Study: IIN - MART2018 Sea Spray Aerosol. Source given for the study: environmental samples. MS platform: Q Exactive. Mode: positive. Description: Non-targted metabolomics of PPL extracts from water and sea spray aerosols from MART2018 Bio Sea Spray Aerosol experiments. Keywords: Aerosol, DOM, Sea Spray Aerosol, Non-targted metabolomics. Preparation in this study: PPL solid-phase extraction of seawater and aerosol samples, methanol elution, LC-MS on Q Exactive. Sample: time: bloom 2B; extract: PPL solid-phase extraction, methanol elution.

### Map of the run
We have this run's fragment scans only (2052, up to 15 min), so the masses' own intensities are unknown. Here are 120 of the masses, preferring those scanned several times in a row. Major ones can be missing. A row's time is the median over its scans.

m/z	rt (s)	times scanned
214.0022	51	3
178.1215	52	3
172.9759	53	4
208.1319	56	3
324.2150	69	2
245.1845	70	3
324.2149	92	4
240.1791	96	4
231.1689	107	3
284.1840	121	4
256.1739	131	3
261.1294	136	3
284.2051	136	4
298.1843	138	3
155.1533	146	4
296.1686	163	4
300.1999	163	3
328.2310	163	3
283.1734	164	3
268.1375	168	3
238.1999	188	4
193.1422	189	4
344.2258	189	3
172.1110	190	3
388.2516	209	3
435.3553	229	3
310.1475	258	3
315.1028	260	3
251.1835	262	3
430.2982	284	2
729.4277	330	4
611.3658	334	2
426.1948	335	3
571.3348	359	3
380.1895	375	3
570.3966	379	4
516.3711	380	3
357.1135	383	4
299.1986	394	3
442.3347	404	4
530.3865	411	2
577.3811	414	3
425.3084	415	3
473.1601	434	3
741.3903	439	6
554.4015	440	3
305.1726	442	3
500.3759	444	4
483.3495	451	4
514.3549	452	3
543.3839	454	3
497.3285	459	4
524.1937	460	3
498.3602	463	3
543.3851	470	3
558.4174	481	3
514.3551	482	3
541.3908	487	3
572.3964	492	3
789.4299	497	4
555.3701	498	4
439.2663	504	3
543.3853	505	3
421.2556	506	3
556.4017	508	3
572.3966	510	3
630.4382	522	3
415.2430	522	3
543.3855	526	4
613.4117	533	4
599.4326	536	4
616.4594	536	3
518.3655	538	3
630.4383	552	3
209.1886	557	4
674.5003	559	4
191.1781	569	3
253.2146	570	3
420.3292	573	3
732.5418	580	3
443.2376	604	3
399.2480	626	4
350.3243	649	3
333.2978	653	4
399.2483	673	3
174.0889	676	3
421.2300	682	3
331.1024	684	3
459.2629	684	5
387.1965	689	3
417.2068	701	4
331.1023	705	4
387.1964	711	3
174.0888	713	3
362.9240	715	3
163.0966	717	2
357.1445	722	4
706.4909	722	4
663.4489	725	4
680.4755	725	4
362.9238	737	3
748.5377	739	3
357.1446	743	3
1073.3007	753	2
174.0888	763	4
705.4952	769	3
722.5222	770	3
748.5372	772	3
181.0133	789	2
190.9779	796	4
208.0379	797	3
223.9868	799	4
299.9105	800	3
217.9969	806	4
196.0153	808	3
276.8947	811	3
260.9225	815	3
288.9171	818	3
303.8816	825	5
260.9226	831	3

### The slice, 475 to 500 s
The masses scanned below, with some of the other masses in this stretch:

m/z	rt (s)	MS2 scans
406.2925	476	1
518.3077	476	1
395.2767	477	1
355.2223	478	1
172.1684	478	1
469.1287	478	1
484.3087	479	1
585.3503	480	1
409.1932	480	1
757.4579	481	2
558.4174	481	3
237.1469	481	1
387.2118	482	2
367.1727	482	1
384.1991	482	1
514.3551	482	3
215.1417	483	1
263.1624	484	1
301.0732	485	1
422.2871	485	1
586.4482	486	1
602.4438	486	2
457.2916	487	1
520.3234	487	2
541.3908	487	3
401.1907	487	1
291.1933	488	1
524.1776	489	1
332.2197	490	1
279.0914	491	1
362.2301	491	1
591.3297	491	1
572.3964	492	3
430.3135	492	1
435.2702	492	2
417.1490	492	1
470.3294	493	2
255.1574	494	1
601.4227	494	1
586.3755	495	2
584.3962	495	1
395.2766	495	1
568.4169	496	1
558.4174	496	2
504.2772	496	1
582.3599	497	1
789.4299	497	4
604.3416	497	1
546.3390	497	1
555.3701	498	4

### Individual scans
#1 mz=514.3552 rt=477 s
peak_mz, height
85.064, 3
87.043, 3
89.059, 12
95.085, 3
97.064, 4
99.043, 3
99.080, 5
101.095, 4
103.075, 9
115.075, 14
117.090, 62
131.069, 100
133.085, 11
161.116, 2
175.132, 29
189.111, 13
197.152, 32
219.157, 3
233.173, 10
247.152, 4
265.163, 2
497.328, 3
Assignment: C24H52NO10+; most likely C24H48O10 as [M+NH4]+. No structure assigned. Estimated probability 0.97.
Ranked candidates for C24H48O10 [M+NH4]+:
CC(O)COC(C)COC(C)COC(C)COC(C)COC(C)COC(C)COC(C)C(=O)O (in silico) (0.12)
CC(O)COC(C)COC(C)COC(C)C(=O)OC(C)COC(C)COC(C)COC(C)CO (0.07)
CC(O)COC(C)COC(C)COC(C)COC(C)COC(C)COC(C)COCCC(=O)O (0.05)
other (0.76)

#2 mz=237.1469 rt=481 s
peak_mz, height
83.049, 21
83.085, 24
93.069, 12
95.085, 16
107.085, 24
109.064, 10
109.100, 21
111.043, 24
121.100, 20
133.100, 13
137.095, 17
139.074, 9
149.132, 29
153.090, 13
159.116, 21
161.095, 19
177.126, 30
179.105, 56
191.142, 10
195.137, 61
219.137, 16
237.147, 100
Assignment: Ion formula C14H21O3+; adduct and structure open. Estimated probability 1.00.

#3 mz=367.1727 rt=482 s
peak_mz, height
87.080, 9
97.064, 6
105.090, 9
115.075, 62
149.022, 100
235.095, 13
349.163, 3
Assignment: Ion formula C19H27O7+; adduct and structure open. Estimated probability 0.98.

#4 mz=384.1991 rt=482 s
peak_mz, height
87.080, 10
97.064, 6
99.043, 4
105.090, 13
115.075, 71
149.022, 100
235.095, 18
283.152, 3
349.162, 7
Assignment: C19H30NO7+; most likely C19H26O7 as [M+NH4]+. No structure assigned. Estimated probability 0.99.

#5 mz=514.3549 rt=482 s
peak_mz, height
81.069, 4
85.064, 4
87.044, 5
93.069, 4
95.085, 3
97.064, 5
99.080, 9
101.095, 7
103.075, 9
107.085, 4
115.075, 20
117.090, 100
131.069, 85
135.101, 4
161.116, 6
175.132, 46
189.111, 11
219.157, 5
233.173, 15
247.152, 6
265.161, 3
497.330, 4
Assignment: C24H52NO10+; most likely C24H48O10 as [M+NH4]+. No structure assigned. Estimated probability 0.97.
Ranked candidates for C24H48O10 [M+NH4]+:
CC(O)COC(C)COC(C)COC(C)COC(C)COC(C)COC(C)COC(C)C(=O)O (in silico) (0.12)
CC(O)COC(C)COC(C)COC(C)C(=O)OC(C)COC(C)COC(C)COC(C)CO (0.07)
CC(O)COC(C)COC(C)COC(C)COC(C)COC(C)COC(C)COCCC(=O)O (0.05)
other (0.76)

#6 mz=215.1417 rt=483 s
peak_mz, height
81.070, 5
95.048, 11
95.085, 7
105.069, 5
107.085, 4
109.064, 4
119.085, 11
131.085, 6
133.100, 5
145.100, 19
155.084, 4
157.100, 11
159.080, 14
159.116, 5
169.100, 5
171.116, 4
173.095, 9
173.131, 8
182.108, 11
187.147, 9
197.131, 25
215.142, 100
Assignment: Ion formula C15H19O+; adduct and structure open. Estimated probability 1.00.

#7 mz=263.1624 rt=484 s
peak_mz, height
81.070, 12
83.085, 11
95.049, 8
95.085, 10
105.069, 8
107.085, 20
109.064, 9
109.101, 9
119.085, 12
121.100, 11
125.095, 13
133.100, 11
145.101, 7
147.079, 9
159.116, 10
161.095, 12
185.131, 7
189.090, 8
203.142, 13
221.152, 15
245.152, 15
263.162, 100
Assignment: Ion formula C16H23O3+; adduct and structure open. Estimated probability 1.00.

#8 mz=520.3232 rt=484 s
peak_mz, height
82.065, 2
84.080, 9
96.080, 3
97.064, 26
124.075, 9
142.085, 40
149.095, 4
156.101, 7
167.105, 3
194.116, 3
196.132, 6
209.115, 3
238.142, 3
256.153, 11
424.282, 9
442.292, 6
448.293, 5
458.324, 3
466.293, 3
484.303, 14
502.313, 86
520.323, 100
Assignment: Ion formula C29H46NO7+; adduct and structure open. Estimated probability 0.93.

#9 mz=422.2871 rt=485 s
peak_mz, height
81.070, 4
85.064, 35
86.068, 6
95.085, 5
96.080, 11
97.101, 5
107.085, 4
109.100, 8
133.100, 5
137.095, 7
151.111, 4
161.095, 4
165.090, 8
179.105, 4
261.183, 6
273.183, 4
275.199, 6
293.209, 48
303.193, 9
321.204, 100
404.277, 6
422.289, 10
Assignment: Ion formula C24H40NO5+; adduct and structure open. Estimated probability 0.96.

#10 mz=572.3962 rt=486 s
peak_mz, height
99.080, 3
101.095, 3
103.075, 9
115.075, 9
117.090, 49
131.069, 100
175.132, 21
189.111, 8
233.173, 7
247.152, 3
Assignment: C27H58NO11+; most likely C27H54O11 as [M+NH4]+. No structure assigned. Estimated probability 0.98.
Ranked candidates for C27H54O11 [M+NH4]+:
CC(O)COC(C)COC(C)COC(C)COC(C)COC(C)COC(C)COC(C)COC(C)C(=O)O (in silico) (0.21)
CC(O)COC(C)COC(C)COC(C)C(=O)OC(C)COC(C)COC(C)COC(C)COC(C)CO (0.06)
CC(O)COC(C)COC(C)COC(C)COC(C)COC(C)COC(C)COC(C)COCCC(=O)O (0.04)
other (0.69)

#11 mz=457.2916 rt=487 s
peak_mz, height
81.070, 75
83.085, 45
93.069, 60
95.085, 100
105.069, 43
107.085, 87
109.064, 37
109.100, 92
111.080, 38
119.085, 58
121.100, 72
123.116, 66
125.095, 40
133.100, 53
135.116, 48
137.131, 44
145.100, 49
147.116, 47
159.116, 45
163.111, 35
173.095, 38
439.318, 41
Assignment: Ion formula C28H41O5+; adduct and structure open. Estimated probability 0.99.

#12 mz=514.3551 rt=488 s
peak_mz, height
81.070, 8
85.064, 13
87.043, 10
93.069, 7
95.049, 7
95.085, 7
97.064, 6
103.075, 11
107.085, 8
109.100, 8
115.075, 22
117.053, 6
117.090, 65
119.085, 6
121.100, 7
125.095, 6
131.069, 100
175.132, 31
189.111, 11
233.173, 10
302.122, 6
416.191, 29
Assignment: C24H52NO10+; most likely C24H48O10 as [M+NH4]+. No structure assigned. Estimated probability 0.95.
Ranked candidates for C24H48O10 [M+NH4]+:
CC(O)COC(C)COC(C)COC(C)COC(C)COC(C)COC(C)COC(C)C(=O)O (in silico) (0.12)
CC(O)COC(C)COC(C)COC(C)C(=O)OC(C)COC(C)COC(C)COC(C)CO (0.07)
CC(O)COC(C)COC(C)COC(C)COC(C)COC(C)COC(C)COCCC(=O)O (0.05)
other (0.76)

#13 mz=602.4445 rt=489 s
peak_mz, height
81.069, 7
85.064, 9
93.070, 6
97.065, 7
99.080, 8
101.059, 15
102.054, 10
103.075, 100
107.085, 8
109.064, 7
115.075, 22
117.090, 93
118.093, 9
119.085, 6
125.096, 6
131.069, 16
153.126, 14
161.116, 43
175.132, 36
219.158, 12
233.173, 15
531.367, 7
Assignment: C29H64NO11+; most likely C29H60O11 as [M+NH4]+. No structure assigned. Estimated probability 0.94.

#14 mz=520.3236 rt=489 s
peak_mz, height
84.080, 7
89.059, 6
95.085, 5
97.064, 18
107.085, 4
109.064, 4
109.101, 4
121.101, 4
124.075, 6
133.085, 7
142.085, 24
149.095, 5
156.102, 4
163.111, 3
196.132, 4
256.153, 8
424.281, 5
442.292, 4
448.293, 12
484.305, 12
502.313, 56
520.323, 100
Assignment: Ion formula C29H46NO7+; adduct and structure open. Estimated probability 0.97.

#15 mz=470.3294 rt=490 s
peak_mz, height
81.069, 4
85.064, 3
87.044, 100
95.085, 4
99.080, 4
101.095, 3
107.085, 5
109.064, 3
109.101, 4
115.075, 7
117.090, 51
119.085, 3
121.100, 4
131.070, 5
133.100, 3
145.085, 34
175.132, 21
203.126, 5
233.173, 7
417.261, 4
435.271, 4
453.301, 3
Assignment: C22H48NO9+; most likely C22H44O9 as [M+NH4]+. No structure assigned. Estimated probability 0.93.

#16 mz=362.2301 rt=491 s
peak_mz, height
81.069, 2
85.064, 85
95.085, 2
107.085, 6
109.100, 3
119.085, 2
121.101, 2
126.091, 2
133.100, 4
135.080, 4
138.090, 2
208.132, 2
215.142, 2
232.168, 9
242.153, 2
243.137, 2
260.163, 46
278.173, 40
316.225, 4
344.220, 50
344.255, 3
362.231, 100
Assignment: C21H32NO4+; most likely C21H31NO4 as [M+H]+. No structure assigned. Estimated probability 0.82.

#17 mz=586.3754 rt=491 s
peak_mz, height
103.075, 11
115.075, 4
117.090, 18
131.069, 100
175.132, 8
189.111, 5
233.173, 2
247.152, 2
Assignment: C27H56NO12+; most likely C27H52O12 as [M+NH4]+. No structure assigned. Estimated probability 0.96.

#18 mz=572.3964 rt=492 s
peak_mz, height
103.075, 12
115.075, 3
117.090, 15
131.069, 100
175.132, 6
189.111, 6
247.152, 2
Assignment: C27H58NO11+; most likely C27H54O11 as [M+NH4]+. No structure assigned. Estimated probability 0.99.
Ranked candidates for C27H54O11 [M+NH4]+:
CC(O)COC(C)COC(C)COC(C)COC(C)COC(C)COC(C)COC(C)COC(C)C(=O)O (in silico) (0.21)
CC(O)COC(C)COC(C)COC(C)C(=O)OC(C)COC(C)COC(C)COC(C)COC(C)CO (0.06)
CC(O)COC(C)COC(C)COC(C)COC(C)COC(C)COC(C)COC(C)COCCC(=O)O (0.04)
other (0.69)

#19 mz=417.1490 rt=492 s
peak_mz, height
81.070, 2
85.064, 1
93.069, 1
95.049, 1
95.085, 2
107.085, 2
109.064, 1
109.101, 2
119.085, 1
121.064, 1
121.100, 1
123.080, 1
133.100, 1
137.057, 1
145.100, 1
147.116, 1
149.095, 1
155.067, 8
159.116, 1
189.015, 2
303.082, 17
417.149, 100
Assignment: C20H26NaO8+; most likely C20H26O8 as [M+Na]+. No structure assigned. Estimated probability 0.96.
Ranked candidates for C20H26O8 [M+Na]+:
6-[2-(5-carboxypentoxycarbonyl)benzoyl]oxyhexanoic acid, O=C(O)CCCCCOC(=O)c1ccccc1C(=O)OCCCCCC(=O)O (0.14)
other (0.86)

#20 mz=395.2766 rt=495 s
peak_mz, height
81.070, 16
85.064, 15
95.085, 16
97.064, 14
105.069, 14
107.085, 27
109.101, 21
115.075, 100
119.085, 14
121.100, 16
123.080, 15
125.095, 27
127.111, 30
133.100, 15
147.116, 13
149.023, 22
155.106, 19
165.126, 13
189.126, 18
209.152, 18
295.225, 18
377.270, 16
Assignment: Ion formula probably C23H39O5+. Estimated probability 0.90.

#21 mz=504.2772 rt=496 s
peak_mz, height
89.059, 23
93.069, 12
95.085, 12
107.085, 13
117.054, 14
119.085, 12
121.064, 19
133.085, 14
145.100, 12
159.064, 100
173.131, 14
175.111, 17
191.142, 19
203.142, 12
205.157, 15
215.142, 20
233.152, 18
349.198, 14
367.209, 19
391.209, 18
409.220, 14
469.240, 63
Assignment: C24H42NO10+; most likely C24H38O10 as [M+NH4]+. No structure assigned. Estimated probability 0.99.

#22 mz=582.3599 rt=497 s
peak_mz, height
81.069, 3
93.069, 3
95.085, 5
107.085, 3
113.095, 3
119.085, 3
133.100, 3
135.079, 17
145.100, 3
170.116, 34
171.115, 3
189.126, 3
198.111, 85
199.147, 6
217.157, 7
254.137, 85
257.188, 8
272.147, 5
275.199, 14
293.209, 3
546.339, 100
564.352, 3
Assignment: Ion formula C31H52NO9+; adduct and structure open. Estimated probability 0.93.

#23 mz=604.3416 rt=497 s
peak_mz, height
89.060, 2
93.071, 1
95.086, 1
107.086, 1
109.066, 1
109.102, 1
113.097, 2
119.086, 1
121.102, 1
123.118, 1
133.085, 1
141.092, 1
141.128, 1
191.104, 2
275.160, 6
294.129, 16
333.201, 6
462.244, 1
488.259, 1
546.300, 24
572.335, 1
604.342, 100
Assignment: Ion formula C31H51NNaO9+; adduct and structure open. This ion alone may not settle the call. Estimated probability 0.91.

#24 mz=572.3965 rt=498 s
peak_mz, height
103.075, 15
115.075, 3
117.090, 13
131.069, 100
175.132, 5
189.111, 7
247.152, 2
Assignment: C27H58NO11+; most likely C27H54O11 as [M+NH4]+. No structure assigned. Estimated probability 0.99.
Ranked candidates for C27H54O11 [M+NH4]+:
CC(O)COC(C)COC(C)COC(C)COC(C)COC(C)COC(C)COC(C)COC(C)C(=O)O (in silico) (0.21)
CC(O)COC(C)COC(C)COC(C)C(=O)OC(C)COC(C)COC(C)COC(C)COC(C)CO (0.06)
CC(O)COC(C)COC(C)COC(C)COC(C)COC(C)COC(C)COC(C)COCCC(=O)O (0.04)
other (0.69)

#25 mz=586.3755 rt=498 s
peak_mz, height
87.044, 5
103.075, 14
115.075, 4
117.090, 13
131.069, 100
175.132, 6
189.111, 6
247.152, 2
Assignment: C27H56NO12+; most likely C27H52O12 as [M+NH4]+. No structure assigned. Estimated probability 0.92.

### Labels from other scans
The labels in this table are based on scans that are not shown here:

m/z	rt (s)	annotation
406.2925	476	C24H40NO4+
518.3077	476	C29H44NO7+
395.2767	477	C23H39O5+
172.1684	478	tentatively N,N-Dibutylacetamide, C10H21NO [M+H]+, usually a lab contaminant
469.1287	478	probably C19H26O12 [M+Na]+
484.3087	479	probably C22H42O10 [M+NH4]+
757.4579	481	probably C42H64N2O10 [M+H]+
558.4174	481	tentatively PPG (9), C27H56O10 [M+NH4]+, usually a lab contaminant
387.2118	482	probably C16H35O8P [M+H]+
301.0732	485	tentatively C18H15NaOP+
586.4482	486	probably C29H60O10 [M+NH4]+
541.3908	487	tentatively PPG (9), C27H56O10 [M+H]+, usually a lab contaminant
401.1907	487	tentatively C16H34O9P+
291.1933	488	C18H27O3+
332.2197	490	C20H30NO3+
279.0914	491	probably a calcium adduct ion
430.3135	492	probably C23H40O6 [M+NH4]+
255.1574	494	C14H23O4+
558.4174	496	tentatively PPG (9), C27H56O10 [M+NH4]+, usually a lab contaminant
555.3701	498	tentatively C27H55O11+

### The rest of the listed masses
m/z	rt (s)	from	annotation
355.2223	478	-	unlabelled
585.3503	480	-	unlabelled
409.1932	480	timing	probably [M+Na]+ of the molecule that gives 387.2118 (C16H35O8P)
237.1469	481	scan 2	C14H21O3+
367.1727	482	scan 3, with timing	probably [M+H]+ of the molecule that gives 384.1991 (C19H26O7)
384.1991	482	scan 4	probably C19H26O7 [M+NH4]+
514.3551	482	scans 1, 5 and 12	probably C24H48O10 [M+NH4]+
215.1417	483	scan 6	C15H19O+
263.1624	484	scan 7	C16H23O3+
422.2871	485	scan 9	C24H40NO5+
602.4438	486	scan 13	probably C29H60O11 [M+NH4]+
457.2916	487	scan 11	C28H41O5+
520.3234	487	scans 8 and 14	C29H46NO7+
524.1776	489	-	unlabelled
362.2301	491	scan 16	probably C21H31NO4 [M+H]+
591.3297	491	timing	probably [M+Na]+ of the molecule that gives 586.3755 (C27H52O12)
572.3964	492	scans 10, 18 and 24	probably C27H54O11 [M+NH4]+
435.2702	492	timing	probably [M+Na]+ of the molecule that gives 430.3135 (C23H40O6)
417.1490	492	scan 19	probably C20H26O8 [M+Na]+
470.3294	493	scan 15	probably C22H44O9 [M+NH4]+
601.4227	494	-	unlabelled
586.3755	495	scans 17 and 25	probably C27H52O12 [M+NH4]+
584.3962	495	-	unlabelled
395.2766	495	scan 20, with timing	probably [M+H-H2O]+ of the molecule that gives 430.3135 (C23H40O6)
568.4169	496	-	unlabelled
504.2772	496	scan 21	probably C24H38O10 [M+NH4]+
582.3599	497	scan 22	C31H52NO9+
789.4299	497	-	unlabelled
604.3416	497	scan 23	probably C31H51NNaO9+
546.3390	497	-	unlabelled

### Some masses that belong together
- At 482 s, 2 masses probably come from one molecule, C16H35O8P: 387.2118 [M+H]+ and 409.1932 [M+Na]+.
- At 482 s, 2 masses probably come from one molecule, C19H26O7: 384.1991 [M+NH4]+ and 367.1727 [M+H]+.
- At 492 s, 3 masses probably come from one molecule, C23H40O6: 430.3135 [M+NH4]+, 435.2702 [M+Na]+ and 395.2766 [M+H-H2O]+.
- At 495 s, 2 masses probably come from one molecule, C27H52O12: 586.3755 [M+NH4]+ and 591.3297 [M+Na]+.